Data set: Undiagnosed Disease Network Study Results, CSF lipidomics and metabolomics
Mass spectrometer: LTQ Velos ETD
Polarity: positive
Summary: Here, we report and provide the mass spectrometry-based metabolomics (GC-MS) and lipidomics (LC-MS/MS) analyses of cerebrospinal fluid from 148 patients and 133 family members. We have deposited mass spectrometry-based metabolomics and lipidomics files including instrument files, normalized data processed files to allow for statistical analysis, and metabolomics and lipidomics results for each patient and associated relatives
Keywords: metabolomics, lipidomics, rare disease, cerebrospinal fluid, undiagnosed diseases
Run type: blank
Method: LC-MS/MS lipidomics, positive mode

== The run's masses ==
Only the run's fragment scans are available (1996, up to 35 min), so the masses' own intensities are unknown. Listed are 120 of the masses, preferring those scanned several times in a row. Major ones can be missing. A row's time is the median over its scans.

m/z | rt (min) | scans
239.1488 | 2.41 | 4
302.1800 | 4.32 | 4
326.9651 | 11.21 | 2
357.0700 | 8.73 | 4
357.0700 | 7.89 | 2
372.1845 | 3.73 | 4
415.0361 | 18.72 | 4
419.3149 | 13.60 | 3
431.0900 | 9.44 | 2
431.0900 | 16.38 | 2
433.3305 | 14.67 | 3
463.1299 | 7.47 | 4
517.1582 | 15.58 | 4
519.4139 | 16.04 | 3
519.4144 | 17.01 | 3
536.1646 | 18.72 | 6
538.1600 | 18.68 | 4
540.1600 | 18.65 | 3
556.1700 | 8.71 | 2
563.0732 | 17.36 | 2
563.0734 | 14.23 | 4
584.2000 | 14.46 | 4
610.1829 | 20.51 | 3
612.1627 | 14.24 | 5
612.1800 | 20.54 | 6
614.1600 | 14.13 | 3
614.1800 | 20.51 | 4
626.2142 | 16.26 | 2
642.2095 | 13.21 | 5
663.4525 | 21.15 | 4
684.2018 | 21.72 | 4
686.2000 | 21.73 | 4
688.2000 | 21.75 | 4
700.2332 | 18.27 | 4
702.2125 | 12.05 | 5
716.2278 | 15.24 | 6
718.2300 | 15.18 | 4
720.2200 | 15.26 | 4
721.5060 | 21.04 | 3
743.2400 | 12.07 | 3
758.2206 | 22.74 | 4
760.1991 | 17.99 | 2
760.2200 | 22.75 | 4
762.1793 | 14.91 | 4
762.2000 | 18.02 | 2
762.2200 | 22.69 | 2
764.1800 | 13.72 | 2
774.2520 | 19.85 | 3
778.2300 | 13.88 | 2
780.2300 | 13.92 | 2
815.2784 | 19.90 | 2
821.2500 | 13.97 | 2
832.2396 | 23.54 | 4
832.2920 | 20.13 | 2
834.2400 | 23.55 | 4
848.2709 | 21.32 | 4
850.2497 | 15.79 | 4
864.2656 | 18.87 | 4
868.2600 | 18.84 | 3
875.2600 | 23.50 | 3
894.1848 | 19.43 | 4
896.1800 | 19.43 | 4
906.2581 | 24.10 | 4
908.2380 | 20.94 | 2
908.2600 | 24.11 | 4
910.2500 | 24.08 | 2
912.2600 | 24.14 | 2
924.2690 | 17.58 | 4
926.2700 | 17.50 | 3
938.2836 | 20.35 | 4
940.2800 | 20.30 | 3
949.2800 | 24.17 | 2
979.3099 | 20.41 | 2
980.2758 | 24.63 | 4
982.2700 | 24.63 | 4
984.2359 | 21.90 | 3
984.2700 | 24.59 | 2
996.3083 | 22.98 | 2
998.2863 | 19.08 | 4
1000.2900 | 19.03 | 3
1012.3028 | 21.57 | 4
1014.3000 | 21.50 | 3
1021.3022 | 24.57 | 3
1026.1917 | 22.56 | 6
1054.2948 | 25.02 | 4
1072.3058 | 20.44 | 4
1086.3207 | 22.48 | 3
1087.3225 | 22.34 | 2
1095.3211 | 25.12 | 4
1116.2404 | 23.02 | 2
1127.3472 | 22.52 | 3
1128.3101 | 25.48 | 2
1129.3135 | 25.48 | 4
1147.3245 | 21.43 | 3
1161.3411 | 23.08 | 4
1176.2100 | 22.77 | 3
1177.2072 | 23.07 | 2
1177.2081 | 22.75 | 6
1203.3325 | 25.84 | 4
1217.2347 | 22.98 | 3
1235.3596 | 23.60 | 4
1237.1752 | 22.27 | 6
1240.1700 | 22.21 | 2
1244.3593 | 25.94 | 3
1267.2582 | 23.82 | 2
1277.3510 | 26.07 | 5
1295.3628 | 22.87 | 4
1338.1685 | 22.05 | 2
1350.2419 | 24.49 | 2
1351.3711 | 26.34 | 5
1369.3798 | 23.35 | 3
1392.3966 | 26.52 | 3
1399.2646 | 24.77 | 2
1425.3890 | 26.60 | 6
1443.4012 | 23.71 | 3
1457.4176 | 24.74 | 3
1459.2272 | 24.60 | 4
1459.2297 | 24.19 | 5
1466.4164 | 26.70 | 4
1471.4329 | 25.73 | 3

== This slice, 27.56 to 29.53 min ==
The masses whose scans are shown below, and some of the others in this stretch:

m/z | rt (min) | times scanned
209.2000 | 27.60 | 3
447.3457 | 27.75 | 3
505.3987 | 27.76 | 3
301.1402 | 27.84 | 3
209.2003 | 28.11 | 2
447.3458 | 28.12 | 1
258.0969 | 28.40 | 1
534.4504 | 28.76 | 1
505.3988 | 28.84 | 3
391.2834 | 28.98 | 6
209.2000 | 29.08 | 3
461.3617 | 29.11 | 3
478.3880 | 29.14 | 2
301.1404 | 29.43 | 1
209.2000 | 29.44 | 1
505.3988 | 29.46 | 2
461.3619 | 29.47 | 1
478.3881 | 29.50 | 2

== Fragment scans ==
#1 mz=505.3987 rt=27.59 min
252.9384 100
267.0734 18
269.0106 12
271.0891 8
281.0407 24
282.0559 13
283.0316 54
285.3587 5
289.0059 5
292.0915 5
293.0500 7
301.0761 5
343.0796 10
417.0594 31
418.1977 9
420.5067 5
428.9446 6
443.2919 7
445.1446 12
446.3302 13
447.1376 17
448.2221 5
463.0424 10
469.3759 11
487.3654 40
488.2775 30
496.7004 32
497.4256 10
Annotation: Best ion formula, uncertain: C30H53N2O4+. A better scan would help confirm this. Some main peaks are unassigned, so the spectrum may be mixed.

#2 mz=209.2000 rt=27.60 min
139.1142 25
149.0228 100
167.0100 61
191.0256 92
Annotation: Best ion formula, uncertain: C13H25N2+. A better scan would help confirm this. Some main peaks are unassigned, so the spectrum may be mixed.

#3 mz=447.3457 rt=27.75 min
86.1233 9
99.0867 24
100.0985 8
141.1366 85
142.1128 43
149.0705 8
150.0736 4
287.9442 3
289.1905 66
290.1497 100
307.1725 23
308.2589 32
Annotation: Best ion formula, uncertain: C28H47O4+. A better scan would help confirm this. Some main peaks are unassigned, so the spectrum may be mixed.

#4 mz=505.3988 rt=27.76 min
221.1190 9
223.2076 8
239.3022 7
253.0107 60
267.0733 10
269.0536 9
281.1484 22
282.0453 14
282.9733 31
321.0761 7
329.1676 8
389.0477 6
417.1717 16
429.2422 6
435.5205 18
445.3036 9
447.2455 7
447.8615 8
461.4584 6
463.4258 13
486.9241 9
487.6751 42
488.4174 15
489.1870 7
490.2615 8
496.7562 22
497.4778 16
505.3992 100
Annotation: Best ion formula, uncertain: C30H53N2O4+. A better scan would help confirm this. Some main peaks are unassigned, so the spectrum may be mixed.

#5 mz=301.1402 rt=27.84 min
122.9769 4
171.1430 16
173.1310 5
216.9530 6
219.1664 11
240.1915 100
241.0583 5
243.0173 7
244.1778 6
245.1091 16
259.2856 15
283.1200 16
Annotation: Best ion formula, uncertain: C16H22NaO4+. A better scan would help confirm this.

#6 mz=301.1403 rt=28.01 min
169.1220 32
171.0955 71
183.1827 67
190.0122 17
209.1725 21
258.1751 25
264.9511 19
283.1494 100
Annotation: Best ion formula, uncertain: C16H22NaO4+. A better scan would help confirm this.

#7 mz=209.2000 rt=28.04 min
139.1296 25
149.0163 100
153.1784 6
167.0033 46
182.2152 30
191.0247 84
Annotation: Best ion formula, uncertain: C13H25N2+. A better scan would help confirm this. Some main peaks are unassigned, so the spectrum may be mixed.

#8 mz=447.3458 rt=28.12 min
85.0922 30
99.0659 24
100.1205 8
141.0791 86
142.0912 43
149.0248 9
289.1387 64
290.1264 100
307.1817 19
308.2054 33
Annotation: Best ion formula, uncertain: C28H47O4+. A better scan would help confirm this. Some main peaks are unassigned, so the spectrum may be mixed.

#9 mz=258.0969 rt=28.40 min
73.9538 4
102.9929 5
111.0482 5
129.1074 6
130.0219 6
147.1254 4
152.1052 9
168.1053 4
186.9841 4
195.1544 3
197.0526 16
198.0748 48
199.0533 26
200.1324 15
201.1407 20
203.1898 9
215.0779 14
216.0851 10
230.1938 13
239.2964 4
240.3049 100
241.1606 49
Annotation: Precursor loses C2H2O to 216.0851, C2H4O2 to 198.0748.

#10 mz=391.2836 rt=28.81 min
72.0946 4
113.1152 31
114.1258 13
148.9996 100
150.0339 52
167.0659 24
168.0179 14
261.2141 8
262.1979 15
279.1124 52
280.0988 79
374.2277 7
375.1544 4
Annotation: Best ion formula, uncertain: C24H39O4+. A better scan would help confirm this. Some main peaks are unassigned, so the spectrum may be mixed.

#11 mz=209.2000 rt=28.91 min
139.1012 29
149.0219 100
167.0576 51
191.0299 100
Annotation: Best ion formula, uncertain: C13H25N2+. A better scan would help confirm this. Some main peaks are unassigned, so the spectrum may be mixed.

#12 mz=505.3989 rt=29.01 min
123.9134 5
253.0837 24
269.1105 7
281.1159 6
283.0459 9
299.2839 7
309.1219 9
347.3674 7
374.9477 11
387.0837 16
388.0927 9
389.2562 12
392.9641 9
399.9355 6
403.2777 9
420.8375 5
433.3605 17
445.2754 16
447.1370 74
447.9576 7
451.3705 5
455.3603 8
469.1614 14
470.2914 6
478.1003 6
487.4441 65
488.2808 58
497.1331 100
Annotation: Best ion formula, uncertain: C30H53N2O4+. A better scan would help confirm this. Some main peaks are unassigned, so the spectrum may be mixed.

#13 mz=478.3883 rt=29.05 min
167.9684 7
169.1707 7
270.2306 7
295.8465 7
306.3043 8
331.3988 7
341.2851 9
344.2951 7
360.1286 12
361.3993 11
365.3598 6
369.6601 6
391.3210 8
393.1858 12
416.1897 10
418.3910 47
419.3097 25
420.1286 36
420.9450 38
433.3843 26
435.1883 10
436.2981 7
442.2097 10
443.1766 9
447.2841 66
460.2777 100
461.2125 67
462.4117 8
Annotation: Best ion formula, uncertain: C29H52NO4+. A better scan would help confirm this. Some main peaks are unassigned, so the spectrum may be mixed.

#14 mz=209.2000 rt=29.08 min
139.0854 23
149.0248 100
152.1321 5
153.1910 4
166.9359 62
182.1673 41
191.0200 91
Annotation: Best ion formula, uncertain: C13H25N2+. A better scan would help confirm this. Some main peaks are unassigned, so the spectrum may be mixed.

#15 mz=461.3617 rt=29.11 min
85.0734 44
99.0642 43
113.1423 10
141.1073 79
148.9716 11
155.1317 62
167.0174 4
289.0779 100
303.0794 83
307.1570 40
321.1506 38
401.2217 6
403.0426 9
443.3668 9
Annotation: Best ion formula, uncertain: C29H49O4+. This ion alone may not settle the call. Some main peaks are unassigned, so the spectrum may be mixed.

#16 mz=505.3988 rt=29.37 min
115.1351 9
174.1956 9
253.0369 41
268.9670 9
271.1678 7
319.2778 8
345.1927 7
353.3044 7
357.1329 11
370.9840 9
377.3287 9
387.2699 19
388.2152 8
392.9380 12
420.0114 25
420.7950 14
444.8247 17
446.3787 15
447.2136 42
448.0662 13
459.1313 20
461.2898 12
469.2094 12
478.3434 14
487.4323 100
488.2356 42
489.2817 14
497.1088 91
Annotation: Best ion formula, uncertain: C30H53N2O4+. A better scan would help confirm this. Some main peaks are unassigned, so the spectrum may be mixed.

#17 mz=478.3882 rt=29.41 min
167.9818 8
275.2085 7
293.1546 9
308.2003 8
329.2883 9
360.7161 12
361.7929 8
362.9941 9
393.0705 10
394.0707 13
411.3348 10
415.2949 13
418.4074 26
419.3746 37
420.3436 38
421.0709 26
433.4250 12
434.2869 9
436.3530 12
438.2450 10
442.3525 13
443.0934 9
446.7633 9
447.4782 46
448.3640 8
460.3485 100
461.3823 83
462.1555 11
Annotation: Best ion formula, uncertain: C29H52NO4+. A better scan would help confirm this.

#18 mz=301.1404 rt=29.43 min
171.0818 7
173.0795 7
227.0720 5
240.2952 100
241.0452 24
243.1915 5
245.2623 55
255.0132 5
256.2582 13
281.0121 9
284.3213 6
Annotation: Composition C16H22NaO4+; not identified further. This ion alone may not settle the call.

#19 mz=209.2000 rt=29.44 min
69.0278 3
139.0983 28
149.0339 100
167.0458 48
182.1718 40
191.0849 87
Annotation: Best ion formula, uncertain: C13H25N2+. A better scan would help confirm this. Some main peaks are unassigned, so the spectrum may be mixed.

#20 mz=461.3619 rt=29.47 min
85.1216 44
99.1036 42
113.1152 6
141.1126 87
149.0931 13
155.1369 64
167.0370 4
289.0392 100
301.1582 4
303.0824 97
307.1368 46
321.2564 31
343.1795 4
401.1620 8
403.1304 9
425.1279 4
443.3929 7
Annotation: Best ion formula, uncertain: C29H49O4+. This ion alone may not settle the call. Some main peaks are unassigned, so the spectrum may be mixed.

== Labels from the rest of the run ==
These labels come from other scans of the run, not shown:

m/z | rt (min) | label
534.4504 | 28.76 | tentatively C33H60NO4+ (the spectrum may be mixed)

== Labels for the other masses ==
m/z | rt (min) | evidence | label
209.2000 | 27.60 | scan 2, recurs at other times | tentatively C13H25N2+ (the spectrum may be mixed) (perhaps background, or a peak's tail)
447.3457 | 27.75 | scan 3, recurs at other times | tentatively C28H47O4+ (the spectrum may be mixed) (perhaps background, or a peak's tail)
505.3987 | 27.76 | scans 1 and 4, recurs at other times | tentatively C30H53N2O4+ (the spectrum may be mixed) (perhaps background, or a peak's tail)
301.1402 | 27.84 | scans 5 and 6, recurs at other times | tentatively C16H22NaO4+ (perhaps background, or a peak's tail)
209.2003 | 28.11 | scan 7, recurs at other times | tentatively C13H25N2+ (the spectrum may be mixed) (perhaps background, or a peak's tail)
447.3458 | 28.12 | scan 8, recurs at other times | tentatively C28H47O4+ (the spectrum may be mixed) (perhaps background, or a peak's tail)
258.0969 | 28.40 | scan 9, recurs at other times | unknown (perhaps background, or a peak's tail)
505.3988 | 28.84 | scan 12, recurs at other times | tentatively C30H53N2O4+ (the spectrum may be mixed) (perhaps background, or a peak's tail)
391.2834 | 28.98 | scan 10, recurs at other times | tentatively C24H39O4+ (the spectrum may be mixed) (perhaps background, or a peak's tail)
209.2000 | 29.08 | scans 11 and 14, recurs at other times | tentatively C13H25N2+ (the spectrum may be mixed) (perhaps background, or a peak's tail)
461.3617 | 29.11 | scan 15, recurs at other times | tentatively C29H49O4+ (the spectrum may be mixed) (perhaps background, or a peak's tail)
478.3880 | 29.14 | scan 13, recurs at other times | tentatively C29H52NO4+ (the spectrum may be mixed) (perhaps background, or a peak's tail)
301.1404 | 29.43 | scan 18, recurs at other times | probably C16H22NaO4+ (perhaps background, or a peak's tail)
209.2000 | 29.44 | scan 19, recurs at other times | tentatively C13H25N2+ (the spectrum may be mixed) (perhaps background, or a peak's tail)
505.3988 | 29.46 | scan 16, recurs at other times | tentatively C30H53N2O4+ (the spectrum may be mixed) (perhaps background, or a peak's tail)
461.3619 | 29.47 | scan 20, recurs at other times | tentatively C29H49O4+ (the spectrum may be mixed) (perhaps background, or a peak's tail)
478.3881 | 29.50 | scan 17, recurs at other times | tentatively C29H52NO4+ (perhaps background, or a peak's tail)